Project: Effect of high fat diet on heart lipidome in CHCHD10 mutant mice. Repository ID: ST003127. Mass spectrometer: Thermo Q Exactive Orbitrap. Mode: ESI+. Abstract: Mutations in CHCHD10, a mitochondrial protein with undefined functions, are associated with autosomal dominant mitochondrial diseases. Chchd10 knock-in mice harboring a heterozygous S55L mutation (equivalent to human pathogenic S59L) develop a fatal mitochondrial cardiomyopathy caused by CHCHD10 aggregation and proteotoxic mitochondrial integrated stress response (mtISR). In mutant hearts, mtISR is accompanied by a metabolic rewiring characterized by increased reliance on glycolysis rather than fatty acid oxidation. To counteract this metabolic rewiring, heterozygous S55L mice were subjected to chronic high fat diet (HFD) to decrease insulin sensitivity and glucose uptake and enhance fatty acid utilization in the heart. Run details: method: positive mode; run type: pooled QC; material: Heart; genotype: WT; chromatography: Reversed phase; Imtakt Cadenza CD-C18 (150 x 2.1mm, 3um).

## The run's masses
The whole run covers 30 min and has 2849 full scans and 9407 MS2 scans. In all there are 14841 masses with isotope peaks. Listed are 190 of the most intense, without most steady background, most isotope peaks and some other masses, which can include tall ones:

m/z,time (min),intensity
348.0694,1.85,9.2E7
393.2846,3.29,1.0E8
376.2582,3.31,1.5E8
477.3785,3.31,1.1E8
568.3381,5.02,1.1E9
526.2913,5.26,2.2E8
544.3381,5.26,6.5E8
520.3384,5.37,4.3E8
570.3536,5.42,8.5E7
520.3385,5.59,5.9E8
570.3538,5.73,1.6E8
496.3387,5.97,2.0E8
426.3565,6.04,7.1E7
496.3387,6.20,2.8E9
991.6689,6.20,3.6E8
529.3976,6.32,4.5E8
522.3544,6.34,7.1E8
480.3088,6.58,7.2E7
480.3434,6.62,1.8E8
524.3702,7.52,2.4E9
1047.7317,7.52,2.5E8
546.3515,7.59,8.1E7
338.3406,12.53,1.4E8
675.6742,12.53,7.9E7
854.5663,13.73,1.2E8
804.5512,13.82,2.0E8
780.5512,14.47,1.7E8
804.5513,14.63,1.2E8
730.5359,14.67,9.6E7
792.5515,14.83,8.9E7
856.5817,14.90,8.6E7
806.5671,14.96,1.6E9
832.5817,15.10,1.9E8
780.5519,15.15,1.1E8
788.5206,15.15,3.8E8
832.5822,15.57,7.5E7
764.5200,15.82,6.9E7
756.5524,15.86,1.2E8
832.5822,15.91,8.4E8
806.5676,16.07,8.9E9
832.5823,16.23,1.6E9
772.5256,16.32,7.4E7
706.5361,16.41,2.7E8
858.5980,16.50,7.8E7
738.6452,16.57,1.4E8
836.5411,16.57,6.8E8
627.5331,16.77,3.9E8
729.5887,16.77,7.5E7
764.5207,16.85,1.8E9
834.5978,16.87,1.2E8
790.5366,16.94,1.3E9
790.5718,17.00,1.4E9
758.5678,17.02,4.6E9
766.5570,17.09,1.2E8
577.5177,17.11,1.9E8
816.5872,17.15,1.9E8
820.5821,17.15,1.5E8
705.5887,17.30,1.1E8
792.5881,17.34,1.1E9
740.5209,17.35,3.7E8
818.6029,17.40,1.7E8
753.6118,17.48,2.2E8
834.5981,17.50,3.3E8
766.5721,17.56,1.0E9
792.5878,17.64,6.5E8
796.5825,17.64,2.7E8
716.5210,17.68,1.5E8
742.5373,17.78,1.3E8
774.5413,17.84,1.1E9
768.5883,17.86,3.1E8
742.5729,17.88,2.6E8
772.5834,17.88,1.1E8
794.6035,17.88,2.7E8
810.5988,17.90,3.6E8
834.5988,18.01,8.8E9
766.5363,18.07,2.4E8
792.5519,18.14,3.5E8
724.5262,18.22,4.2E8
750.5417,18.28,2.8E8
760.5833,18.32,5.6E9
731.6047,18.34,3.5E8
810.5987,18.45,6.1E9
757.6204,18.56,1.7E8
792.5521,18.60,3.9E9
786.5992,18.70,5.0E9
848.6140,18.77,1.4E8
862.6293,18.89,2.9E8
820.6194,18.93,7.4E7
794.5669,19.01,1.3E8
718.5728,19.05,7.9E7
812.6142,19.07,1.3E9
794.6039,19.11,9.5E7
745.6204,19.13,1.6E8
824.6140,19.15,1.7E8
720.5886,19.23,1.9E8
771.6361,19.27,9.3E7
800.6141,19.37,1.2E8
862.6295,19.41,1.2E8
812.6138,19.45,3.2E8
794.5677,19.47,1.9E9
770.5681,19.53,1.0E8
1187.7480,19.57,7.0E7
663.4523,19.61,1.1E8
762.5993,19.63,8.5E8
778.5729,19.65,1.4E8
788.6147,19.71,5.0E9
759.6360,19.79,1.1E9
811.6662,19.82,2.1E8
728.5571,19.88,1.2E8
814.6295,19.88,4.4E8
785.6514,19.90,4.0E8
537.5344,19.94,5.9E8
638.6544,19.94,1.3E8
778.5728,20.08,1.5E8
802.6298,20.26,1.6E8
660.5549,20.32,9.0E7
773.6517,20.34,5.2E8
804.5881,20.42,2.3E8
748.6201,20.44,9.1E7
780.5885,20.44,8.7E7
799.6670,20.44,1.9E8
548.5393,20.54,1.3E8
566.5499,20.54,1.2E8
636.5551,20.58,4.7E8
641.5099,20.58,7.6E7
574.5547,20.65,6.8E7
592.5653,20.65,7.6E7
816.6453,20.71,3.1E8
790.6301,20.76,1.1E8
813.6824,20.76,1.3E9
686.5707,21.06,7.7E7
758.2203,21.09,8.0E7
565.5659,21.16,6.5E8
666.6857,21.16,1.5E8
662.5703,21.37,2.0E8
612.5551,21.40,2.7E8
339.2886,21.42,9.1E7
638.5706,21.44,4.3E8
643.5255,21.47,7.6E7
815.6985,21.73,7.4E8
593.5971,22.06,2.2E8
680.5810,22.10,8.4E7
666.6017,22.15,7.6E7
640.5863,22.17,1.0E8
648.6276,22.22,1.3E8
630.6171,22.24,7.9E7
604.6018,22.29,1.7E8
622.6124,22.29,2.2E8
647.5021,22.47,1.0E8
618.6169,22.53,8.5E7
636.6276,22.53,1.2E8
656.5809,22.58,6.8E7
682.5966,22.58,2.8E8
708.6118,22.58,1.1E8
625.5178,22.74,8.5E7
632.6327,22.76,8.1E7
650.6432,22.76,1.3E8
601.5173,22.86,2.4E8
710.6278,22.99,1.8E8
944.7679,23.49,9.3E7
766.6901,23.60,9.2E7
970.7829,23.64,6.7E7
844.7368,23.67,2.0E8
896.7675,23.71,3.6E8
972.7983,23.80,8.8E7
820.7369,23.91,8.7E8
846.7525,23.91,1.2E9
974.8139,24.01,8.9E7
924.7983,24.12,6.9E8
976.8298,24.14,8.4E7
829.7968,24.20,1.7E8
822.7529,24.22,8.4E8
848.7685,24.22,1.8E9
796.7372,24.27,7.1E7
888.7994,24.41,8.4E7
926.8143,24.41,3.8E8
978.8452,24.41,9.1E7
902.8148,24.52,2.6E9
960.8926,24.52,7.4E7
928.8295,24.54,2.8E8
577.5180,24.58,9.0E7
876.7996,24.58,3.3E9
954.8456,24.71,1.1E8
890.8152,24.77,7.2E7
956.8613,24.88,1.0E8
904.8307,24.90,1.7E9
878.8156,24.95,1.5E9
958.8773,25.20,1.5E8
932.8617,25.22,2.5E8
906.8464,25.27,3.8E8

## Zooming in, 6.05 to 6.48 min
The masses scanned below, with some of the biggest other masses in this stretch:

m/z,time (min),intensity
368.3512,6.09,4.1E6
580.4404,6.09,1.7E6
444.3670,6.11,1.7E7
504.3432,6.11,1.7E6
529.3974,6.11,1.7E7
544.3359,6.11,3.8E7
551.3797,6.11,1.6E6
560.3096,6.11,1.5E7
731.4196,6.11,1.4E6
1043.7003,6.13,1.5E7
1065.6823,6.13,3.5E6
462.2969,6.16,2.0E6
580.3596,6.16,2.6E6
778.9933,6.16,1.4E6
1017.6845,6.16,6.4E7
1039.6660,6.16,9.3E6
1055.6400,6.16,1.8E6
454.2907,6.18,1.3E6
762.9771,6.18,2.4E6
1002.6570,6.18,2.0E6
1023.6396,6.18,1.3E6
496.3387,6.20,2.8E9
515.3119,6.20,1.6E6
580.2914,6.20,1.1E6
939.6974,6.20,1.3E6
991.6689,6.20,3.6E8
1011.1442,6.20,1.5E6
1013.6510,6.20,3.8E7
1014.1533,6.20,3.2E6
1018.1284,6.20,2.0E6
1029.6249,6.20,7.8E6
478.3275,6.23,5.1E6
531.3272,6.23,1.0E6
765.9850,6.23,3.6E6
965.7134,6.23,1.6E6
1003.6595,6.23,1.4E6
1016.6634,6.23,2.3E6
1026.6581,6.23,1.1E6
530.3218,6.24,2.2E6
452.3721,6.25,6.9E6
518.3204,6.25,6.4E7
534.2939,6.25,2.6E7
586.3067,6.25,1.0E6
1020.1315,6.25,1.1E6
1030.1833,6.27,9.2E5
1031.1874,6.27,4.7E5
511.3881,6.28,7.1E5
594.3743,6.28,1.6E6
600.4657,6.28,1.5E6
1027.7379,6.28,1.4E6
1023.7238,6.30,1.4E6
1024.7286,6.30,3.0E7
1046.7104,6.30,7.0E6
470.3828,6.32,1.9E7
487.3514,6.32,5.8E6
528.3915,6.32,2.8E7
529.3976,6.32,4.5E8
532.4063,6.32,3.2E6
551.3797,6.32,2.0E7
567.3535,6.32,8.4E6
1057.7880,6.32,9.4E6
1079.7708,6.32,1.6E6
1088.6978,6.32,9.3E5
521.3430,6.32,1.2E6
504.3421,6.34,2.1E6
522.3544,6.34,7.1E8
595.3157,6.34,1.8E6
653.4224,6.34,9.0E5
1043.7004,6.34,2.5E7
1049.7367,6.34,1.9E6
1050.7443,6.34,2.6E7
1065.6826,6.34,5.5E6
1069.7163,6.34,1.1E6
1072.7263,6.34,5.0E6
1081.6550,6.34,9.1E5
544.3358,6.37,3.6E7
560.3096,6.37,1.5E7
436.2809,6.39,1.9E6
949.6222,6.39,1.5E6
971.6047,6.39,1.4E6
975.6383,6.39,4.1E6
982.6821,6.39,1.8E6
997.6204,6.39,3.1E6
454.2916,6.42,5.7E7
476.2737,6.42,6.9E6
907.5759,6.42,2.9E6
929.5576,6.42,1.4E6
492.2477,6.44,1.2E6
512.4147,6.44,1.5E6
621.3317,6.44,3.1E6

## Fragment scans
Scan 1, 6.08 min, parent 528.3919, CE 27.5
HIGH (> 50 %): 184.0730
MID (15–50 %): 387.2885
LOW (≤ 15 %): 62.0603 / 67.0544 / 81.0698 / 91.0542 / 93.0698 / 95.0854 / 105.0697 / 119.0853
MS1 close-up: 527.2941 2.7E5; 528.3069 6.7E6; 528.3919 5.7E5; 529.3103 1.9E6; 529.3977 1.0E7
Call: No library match. No formula scored well. By mass alone: 95.0854 C7H11+, 93.0698 C7H9+, 81.0698 C6H9+, 67.0544 C5H7+, 62.0603 C2H8NO+. The spectrum may be mixed.

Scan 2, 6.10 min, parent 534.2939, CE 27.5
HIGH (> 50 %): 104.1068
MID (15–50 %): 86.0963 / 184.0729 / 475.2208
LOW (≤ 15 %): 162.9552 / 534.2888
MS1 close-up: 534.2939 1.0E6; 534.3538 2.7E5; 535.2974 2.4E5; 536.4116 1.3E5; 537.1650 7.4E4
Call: Probably LPC 16:0 or its isomer PC O-16:0, C24H50NO7P, as [M+K]+. Estimated probability 0.77.
Fragment ions: 86.0963: C5H12N+; 104.1068: C5H14NO+; 162.9552: C2H5KO4P+; 475.2208: C21H41KO7P+; 534.2888: precursor

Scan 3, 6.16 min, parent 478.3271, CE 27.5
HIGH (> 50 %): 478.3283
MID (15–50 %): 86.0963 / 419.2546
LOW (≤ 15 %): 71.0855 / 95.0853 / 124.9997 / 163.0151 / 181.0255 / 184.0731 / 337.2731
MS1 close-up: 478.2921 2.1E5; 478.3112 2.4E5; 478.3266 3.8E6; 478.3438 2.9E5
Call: Probably LPC 16:0, C24H50NO7P, as [M+H-H2O]+. Estimated probability 0.81.
Fragment ions: 71.0855: C5H11+; 86.0963: C5H12N+; 95.0853: C7H11+; 124.9997: C2H6O4P+; 163.0151: C5H8O4P+; 181.0255: C5H10O5P+; 337.2731: C21H37O3+; 419.2546: C21H40O6P+; 478.3283: precursor

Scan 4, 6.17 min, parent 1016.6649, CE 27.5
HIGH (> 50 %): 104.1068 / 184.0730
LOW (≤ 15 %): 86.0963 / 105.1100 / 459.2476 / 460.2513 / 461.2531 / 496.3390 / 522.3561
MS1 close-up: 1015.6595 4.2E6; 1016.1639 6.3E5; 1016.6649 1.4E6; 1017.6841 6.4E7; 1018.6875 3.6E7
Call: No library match. No formula scored well. By mass alone: 104.1068 C5H14NO+, 86.0963 C5H12N+. Commonly read as 104.1068 (choline), though other structures fit.

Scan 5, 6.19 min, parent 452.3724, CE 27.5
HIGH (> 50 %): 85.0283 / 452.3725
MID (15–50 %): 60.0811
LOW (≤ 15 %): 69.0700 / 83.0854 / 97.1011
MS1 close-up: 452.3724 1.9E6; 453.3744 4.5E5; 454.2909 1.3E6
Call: Composition C27H50NO4+; not identified further. Estimated probability 1.00.
Fragment ions: 60.0811: C3H10N+; 69.0700: C5H9+; 83.0854: C6H11+; 85.0283: C4H5O2+; 97.1011: C7H13+; 452.3725: precursor

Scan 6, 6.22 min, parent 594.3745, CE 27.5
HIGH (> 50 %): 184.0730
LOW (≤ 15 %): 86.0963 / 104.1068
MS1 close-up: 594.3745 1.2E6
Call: A weak lead: PC 21:1;O, C29H56NO9P, [M+H]+. Estimated probability 0.54.
Fragment ions: 86.0963: C5H12N+; 104.1068: C5H14NO+

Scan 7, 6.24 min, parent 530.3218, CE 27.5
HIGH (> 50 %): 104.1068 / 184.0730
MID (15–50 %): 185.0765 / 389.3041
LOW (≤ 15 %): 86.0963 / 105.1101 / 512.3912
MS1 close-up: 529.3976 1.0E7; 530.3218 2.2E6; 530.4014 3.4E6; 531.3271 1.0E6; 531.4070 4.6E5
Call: Composition C27H49NO7P+; not identified further. Estimated probability 0.96. Class: Glycerophospholipids.
Fragment ions: 86.0963: C5H12N+; 104.1068: C5H14NO+; 389.3041: C25H41O3+

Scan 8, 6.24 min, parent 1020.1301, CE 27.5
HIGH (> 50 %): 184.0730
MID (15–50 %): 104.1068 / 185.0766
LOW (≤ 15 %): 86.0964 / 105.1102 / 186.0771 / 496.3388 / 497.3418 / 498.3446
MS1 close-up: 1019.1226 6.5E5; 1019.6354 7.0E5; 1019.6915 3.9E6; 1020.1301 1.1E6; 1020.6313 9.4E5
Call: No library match. No formula scored well. By mass alone: 104.1068 C5H14NO+, 86.0964 C5H12N+. Commonly read as 104.1068 (choline), though other structures fit. The spectrum may be mixed.

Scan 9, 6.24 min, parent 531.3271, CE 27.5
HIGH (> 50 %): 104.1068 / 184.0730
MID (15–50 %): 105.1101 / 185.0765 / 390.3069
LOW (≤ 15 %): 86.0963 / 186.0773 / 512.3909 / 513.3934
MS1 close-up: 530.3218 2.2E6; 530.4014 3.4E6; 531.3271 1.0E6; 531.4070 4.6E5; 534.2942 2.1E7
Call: Best ion formula, uncertain: C27H49NO7P+. What was isolated is the M+1 isotope of that ion. Estimated probability 0.59.

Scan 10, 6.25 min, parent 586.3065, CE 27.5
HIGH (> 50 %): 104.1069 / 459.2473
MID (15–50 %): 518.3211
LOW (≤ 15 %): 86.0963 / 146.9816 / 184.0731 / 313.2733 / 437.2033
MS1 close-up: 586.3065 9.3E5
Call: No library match. No formula scored well. By mass alone: 104.1069 C5H14NO+, 86.0963 C5H12N+. Commonly read as 104.1069 (choline), though other structures fit.

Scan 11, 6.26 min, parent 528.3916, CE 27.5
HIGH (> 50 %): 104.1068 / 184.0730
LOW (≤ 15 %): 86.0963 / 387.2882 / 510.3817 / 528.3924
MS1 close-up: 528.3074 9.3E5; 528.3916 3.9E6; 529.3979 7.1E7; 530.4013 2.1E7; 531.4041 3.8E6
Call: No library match. No formula scored well. By mass alone: 104.1068 C5H14NO+, 86.0963 C5H12N+. Commonly read as 104.1068 (choline), though other structures fit.

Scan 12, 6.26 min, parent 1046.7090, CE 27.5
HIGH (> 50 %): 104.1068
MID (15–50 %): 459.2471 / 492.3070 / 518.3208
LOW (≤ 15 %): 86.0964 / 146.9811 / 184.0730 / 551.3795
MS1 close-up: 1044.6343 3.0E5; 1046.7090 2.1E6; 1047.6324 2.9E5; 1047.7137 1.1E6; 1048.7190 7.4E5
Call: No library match. No formula scored well. By mass alone: 104.1068 C5H14NO+, 86.0964 C5H12N+. Commonly read as 104.1068 (choline), though other structures fit.

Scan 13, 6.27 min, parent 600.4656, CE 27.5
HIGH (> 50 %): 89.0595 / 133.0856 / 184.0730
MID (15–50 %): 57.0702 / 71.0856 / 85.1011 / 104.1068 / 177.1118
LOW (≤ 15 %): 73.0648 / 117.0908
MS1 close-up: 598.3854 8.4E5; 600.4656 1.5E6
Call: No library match. No formula scored well. By mass alone: 133.0856 C6H13O3+, 117.0908 C6H13O2+, 104.1068 C5H14NO+, 89.0595 C4H9O2+, 85.1011 C6H13+, 73.0648 C4H9O+, 71.0856 C5H11+, 57.0702 C4H9+. Commonly read as 133.0856 (polyethylene glycol unit), 104.1068 (choline), 89.0595 (polyethylene glycol unit), though other structures fit.

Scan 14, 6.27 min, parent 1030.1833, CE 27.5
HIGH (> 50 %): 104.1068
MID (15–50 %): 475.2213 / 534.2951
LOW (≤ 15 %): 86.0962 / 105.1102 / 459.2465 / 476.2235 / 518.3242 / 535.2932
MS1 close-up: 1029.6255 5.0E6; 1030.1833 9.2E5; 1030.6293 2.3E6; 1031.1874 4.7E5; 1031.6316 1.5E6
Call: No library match. No formula scored well. By mass alone: 104.1068 C5H14NO+, 86.0962 C5H12N+. Commonly read as 104.1068 (choline), though other structures fit. The spectrum may be mixed.

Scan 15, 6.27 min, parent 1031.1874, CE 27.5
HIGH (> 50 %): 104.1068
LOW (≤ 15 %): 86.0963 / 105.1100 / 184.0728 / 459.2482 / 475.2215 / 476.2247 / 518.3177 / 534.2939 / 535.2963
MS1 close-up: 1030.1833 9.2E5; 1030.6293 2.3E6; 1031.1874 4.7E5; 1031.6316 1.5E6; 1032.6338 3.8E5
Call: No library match. No formula scored well. By mass alone: 104.1068 C5H14NO+, 86.0963 C5H12N+. Commonly read as 104.1068 (choline), though other structures fit. The spectrum may be mixed.

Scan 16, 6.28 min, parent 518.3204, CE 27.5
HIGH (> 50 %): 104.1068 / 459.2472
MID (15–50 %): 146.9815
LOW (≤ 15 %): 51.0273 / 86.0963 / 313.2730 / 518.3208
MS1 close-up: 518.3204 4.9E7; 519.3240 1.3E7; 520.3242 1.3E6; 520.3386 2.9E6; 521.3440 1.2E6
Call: Comes out with scan 2, and the two masses fit one molecule, C24H50NO7P, as [M+K]+ there and [M+Na]+ here. C24H50NO7P, seen as [M+Na]+: LPC 16:0. Belongs to lysophosphatidylcholine.
Fragment ions: 86.0963: C5H12N+; 104.1068: C5H14NO+; 146.9815: C2H5NaO4P+; 313.2730: C19H37O3+; 459.2472: C21H41NaO7P+; 518.3208: precursor

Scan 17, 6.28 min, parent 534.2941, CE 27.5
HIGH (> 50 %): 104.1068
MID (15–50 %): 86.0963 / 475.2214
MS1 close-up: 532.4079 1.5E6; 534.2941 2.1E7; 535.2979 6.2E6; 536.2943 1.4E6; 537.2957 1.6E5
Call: Probably LPC 16:0, C24H50NO7P, as [M+K]+. Estimated probability 0.82.
Fragment ions: 86.0963: C5H12N+; 104.1068: C5H14NO+; 475.2214: C21H41KO7P+

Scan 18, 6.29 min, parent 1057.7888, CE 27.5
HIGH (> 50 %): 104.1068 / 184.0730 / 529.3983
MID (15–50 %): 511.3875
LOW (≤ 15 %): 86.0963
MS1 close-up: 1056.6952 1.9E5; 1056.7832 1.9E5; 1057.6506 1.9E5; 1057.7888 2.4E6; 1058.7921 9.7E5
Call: The ion at 529.3983 would be the monomer if this is a proton-bound dimer. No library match. No formula scored well. By mass alone: 104.1068 C5H14NO+, 86.0963 C5H12N+. Commonly read as 104.1068 (choline), though other structures fit.

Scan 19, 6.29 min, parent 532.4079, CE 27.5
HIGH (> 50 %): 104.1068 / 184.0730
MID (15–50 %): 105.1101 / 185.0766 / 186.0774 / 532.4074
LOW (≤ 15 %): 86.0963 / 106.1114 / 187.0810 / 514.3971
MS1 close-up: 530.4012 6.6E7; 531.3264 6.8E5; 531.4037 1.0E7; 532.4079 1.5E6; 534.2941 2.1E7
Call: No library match. No formula scored well. Mass differences fit H2O to 514.3971. By mass alone: 104.1068 C5H14NO+, 86.0963 C5H12N+. Commonly read as 104.1068 (choline), though other structures fit.

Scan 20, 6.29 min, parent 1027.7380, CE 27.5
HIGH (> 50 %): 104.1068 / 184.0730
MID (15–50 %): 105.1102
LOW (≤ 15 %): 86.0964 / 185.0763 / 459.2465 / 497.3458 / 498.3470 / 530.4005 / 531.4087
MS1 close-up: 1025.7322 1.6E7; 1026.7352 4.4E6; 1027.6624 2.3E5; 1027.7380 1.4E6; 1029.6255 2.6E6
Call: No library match. No formula scored well. By mass alone: 104.1068 C5H14NO+, 86.0964 C5H12N+. Commonly read as 104.1068 (choline), though other structures fit.

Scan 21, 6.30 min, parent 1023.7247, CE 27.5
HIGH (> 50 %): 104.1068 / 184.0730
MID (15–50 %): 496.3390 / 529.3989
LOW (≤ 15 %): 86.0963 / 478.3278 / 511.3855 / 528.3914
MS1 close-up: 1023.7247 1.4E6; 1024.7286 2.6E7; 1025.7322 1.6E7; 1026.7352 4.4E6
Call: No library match. No formula scored well. By mass alone: 104.1068 C5H14NO+, 86.0963 C5H12N+. Commonly read as 104.1068 (choline), though other structures fit.

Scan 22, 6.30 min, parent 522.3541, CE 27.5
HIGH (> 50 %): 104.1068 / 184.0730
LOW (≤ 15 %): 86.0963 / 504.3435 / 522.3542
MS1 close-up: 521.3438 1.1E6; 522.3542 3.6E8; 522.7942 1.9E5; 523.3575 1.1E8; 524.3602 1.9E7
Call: Fragments are those of a lysophosphatidylcholine. Mass fits LPC 18:1, C26H52NO7P, as [M+H]+. The chain is known only by its carbons and double bonds.
Fragment ions: 86.0963: C5H12N+; 104.1068: C5H14NO+; 504.3435: C26H51NO6P+; 522.3542: precursor

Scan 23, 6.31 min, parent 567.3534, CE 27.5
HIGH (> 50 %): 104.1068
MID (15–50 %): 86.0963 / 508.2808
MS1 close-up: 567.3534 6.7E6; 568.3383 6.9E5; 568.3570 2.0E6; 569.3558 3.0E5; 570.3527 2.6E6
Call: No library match. Candidate ion formulas, none certain: C32H47N4O5+ 0.31. Mass differences fit C3H9N to 508.2808. By mass alone: 104.1068 C5H14NO+, 86.0963 C5H12N+. Commonly read as 104.1068 (choline), though other structures fit.

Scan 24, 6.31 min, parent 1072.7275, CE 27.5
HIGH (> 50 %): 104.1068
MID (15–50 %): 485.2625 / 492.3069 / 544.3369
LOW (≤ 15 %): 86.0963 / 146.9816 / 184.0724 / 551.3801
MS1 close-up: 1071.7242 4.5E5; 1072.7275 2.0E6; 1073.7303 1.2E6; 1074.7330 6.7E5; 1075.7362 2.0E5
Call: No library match. No formula scored well. By mass alone: 104.1068 C5H14NO+, 86.0963 C5H12N+. Commonly read as 104.1068 (choline), though other structures fit.

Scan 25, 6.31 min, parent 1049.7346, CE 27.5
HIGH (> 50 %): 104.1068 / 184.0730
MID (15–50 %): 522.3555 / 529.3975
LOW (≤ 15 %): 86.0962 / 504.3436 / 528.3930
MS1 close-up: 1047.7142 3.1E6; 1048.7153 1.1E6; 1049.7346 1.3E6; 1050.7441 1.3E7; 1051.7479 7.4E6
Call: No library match. No formula scored well. By mass alone: 104.1068 C5H14NO+, 86.0962 C5H12N+. Commonly read as 104.1068 (choline), though other structures fit.

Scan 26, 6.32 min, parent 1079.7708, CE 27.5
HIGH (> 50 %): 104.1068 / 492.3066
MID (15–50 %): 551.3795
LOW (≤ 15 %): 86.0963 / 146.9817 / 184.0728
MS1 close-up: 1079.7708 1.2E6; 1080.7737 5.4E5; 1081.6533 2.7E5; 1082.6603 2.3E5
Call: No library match. No formula scored well. By mass alone: 104.1068 C5H14NO+, 86.0963 C5H12N+. Commonly read as 104.1068 (choline), though other structures fit.

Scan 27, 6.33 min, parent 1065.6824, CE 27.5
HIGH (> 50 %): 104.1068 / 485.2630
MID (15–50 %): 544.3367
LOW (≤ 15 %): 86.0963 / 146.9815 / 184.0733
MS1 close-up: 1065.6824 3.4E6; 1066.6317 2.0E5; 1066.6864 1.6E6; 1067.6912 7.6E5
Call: Appears at about the same time as scan 22, and together they fit one molecule, C26H52NO7P, as [M+H]+ there and [2M+Na]+ here. The ion is then C52H104N2NaO14P2+.
Fragment ions: 86.0963: C5H12N+; 104.1068: C5H14NO+; 146.9815: C2H5NaO4P+

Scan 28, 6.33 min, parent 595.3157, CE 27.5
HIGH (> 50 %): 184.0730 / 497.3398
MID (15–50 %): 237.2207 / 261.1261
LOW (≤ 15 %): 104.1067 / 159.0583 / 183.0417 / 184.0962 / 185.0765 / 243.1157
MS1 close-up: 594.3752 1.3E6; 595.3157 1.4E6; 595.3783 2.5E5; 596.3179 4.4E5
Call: Ion C27H52N2O8PS+, likely [M+H]+ of C27H51N2O8PS; structure open. Estimated probability 0.91. Class: Carboxylic acids and derivatives.
Fragment ions: 104.1067: C5H14NO+; 159.0583: C6H11N2OS+; 183.0417: C5H12O5P+; 184.0962: C9H14NO3+; 237.2207: C16H29O+; 497.3398: C27H49N2O4S+
Possible structures for C27H51N2O8PS [M+H]+ (probability): CCCCCCC=CCCCCCCCC(=O)SCCNC(=O)CCNC(=O)C(O)C(C)(C)COP(=O)(O)O 0.33; other 0.67

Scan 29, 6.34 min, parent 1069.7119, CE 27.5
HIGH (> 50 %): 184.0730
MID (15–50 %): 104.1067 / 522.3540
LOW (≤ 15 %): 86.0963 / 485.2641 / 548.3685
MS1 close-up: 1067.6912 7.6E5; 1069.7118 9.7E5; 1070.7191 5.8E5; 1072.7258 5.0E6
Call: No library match. No formula scored well. By mass alone: 104.1067 C5H14NO+, 86.0963 C5H12N+. Commonly read as 104.1067 (choline), though other structures fit.

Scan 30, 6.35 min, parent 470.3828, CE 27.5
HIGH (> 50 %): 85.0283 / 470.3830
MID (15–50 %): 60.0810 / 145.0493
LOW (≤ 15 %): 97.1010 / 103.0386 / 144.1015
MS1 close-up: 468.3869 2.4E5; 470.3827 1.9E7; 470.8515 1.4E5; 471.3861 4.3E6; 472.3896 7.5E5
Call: [M+H]+ of CAR 20:1;O, C27H51NO5 (rule-based lipid annotation).
Fragment ions: 60.0810: C3H10N+; 85.0283: C4H5O2+; 97.1010: C7H13+; 103.0386: C4H7O3+; 144.1015: C7H14NO2+; 145.0493: C6H9O4+; 470.3830: precursor

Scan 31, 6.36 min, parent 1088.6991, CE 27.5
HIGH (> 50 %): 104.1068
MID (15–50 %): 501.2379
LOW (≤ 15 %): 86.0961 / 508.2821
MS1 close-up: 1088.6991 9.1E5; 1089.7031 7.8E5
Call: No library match. No formula scored well. By mass alone: 104.1068 C5H14NO+, 86.0961 C5H12N+. Commonly read as 104.1068 (choline), though other structures fit.

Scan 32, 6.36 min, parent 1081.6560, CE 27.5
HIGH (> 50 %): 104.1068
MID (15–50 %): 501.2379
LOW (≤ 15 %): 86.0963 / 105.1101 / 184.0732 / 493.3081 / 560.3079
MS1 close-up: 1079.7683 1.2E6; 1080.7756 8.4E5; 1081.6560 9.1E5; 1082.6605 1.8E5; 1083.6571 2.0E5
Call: Composition C52H104KN2O14P2+; not identified further. Another ion of the same compound would help confirm this. Estimated probability 0.96.
Fragment ions: 86.0963: C5H12N+; 104.1068: C5H14NO+

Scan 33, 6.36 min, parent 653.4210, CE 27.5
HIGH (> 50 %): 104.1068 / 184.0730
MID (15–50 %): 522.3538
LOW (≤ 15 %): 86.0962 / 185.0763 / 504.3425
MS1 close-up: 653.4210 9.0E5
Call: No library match. No formula scored well. By mass alone: 104.1068 C5H14NO+, 86.0962 C5H12N+. Commonly read as 104.1068 (choline), though other structures fit.

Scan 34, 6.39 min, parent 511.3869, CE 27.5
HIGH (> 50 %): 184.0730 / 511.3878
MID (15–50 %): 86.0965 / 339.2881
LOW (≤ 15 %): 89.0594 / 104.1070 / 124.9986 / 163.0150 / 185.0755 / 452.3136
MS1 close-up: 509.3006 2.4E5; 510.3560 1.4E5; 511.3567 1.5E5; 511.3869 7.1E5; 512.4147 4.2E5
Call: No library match. No formula scored well. By mass alone: 104.1070 C5H14NO+, 89.0594 C4H9O2+, 86.0965 C5H12N+.

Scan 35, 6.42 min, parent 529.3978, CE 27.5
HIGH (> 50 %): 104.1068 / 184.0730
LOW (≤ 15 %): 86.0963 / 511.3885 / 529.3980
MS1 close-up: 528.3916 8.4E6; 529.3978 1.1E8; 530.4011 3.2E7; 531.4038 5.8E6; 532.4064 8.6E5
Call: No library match. Candidate ion formulas, none certain: C32H53N2O4+ 0.79. The first would be C32H52N2O4 as [M+H]+. Assuming C32H53N2O4+: assigned ions: 511.3885 C32H51N2O3+, 104.1068 C5H14NO+, 86.0963 C5H12N+.

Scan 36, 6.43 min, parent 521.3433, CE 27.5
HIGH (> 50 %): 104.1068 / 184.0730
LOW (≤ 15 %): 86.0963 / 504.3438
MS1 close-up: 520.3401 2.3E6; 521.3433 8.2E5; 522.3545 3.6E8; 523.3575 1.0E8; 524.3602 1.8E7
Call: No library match. No formula scored well. By mass alone: 104.1068 C5H14NO+, 86.0963 C5H12N+. Commonly read as 104.1068 (choline), though other structures fit.

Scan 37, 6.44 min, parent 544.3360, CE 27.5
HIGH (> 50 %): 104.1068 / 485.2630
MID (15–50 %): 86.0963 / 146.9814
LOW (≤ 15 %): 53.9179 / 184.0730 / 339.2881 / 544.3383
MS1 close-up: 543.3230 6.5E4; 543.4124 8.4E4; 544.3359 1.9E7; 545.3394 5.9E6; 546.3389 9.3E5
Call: Appears at about the same time as scan 22, and together they fit one molecule, C26H52NO7P, as [M+H]+ there and [M+Na]+ here. Lipid LPC 18:1 (C26H52NO7P, [M+Na]+), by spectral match. Double-bond position and branching are not determined.
Fragment ions: 86.0963: C5H12N+; 104.1068: C5H14NO+; 146.9814: C2H5NaO4P+; 339.2881: C21H39O3+; 485.2630: C23H43NaO7P+; 544.3383: precursor

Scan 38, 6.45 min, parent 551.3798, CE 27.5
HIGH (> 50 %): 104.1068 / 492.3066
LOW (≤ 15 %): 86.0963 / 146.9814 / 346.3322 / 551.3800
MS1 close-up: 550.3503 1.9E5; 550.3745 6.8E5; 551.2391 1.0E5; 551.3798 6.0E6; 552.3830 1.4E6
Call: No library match. No formula scored well. Mass differences fit C3H9N to 492.3066. By mass alone: 104.1068 C5H14NO+, 86.0963 C5H12N+. Commonly read as 104.1068 (choline), though other structures fit.

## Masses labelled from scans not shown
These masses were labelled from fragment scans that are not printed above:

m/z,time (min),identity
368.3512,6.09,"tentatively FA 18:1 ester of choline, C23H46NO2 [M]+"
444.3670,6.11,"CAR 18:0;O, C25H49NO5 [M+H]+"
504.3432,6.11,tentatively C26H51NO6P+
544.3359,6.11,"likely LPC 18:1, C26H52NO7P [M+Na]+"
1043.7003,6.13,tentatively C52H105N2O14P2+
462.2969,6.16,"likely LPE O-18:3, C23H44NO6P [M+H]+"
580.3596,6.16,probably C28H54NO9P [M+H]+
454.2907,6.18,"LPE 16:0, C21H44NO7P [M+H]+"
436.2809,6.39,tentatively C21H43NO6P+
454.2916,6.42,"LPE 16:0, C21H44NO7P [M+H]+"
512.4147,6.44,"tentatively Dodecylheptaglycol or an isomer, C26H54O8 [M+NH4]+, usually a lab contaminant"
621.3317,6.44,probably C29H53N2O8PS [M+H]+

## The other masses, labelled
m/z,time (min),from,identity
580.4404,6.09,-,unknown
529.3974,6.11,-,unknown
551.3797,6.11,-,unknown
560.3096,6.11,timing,probably [M+K]+ of the molecule that gives 544.3359 (likely LPC 18:1)
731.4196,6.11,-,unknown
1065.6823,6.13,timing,probably [2M+Na]+ of the molecule that gives 544.3359 (likely LPC 18:1)
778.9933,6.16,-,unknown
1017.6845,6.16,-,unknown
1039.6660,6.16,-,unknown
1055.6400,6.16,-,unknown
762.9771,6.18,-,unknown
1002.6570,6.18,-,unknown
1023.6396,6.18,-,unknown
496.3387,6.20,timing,probably [M+H]+ of the molecule that gives 518.3204 (putatively LPC 16:0)
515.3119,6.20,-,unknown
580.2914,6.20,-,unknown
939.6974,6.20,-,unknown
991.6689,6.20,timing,probably [2M+H]+ of the molecule that gives 518.3204 (putatively LPC 16:0)
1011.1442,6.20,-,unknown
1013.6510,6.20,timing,probably [2M+Na]+ of the molecule that gives 518.3204 (putatively LPC 16:0)
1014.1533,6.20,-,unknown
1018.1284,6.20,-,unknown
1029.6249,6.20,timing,probably [2M+K]+ of the molecule that gives 518.3204 (putatively LPC 16:0)
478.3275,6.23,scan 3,"likely LPC 16:0, C24H50NO7P [M+H-H2O]+"
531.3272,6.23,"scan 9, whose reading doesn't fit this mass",unknown
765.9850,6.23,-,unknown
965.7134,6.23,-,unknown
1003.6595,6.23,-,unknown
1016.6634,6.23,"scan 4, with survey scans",probably an isotope peak of 1013.6510
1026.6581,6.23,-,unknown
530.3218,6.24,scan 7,C27H49NO7P+
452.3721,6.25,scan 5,C27H50NO4+
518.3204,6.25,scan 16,"putatively LPC 16:0, C24H50NO7P [M+Na]+"
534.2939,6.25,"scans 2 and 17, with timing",probably [M+K]+ of the molecule that gives 518.3204 (putatively LPC 16:0)
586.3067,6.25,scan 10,unknown
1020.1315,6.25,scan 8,unknown
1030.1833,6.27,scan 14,unknown
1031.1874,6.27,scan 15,unknown
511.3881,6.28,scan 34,unknown
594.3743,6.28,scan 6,"tentatively PC 21:1;O, C29H56NO9P [M+H]+"
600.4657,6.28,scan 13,unknown
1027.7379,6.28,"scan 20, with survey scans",probably an isotope peak of 1024.7286
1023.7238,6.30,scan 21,unknown
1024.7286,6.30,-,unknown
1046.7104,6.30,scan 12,unknown
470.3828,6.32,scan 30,"CAR 20:1;O, C27H51NO5 [M+H]+"
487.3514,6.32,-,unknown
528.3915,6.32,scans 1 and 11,unknown
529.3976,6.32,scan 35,unknown
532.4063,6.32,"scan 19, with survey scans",probably an isotope peak of 529.3976
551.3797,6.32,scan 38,unknown
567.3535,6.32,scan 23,unknown
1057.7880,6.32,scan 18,unknown
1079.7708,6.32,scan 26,unknown
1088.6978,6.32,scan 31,unknown
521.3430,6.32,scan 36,unknown
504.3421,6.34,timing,probably [M+H-H2O]+ of the molecule that gives 522.3544 (LPC 18:1)
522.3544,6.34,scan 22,"LPC 18:1, C26H52NO7P [M+H]+"
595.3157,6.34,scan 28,probably C27H51N2O8PS [M+H]+
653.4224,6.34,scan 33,unknown
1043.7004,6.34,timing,probably [2M+H]+ of the molecule that gives 522.3544 (LPC 18:1)
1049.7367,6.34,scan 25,unknown
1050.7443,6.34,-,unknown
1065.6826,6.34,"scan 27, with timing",probably [2M+Na]+ of the molecule that gives 522.3544 (LPC 18:1)
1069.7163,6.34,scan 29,unknown
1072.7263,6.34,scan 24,unknown
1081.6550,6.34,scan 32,probably C52H104KN2O14P2+
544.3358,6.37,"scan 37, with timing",probably [M+Na]+ of the molecule that gives 522.3544 (LPC 18:1)
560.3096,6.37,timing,probably [M+K]+ of the molecule that gives 522.3544 (LPC 18:1)
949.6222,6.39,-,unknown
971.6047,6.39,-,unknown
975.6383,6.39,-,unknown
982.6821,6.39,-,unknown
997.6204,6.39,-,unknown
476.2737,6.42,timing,probably [M+Na]+ of the molecule that gives 454.2916 (LPE 16:0)
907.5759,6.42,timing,probably [2M+H]+ of the molecule that gives 454.2916 (LPE 16:0)
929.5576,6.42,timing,probably [2M+Na]+ of the molecule that gives 454.2916 (LPE 16:0)
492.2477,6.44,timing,probably [M+K]+ of the molecule that gives 454.2916 (LPE 16:0)

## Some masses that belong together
- At 6.11 min, 3 masses probably come from one molecule, likely LPC 18:1 (C26H52NO7P): 544.3359 [M+Na]+, 560.3096 [M+K]+ and 1065.6823 [2M+Na]+.
- At 6.25 min, 6 masses probably come from one molecule, putatively LPC 16:0 (C24H50NO7P): 518.3204 [M+Na]+, 496.3387 [M+H]+, 534.2939 [M+K]+, 991.6689 [2M+H]+, 1013.6510 [2M+Na]+ and 1029.6249 [2M+K]+.
- At 6.34 min, 6 masses probably come from one molecule, LPC 18:1 (C26H52NO7P): 522.3544 [M+H]+, 544.3358 [M+Na]+, 560.3096 [M+K]+, 504.3421 [M+H-H2O]+, 1043.7004 [2M+H]+ and 1065.6826 [2M+Na]+.
- At 6.42 min, 5 masses probably come from one molecule, LPE 16:0 (C21H44NO7P): 454.2916 [M+H]+, 476.2737 [M+Na]+, 492.2477 [M+K]+, 907.5759 [2M+H]+ and 929.5576 [2M+Na]+.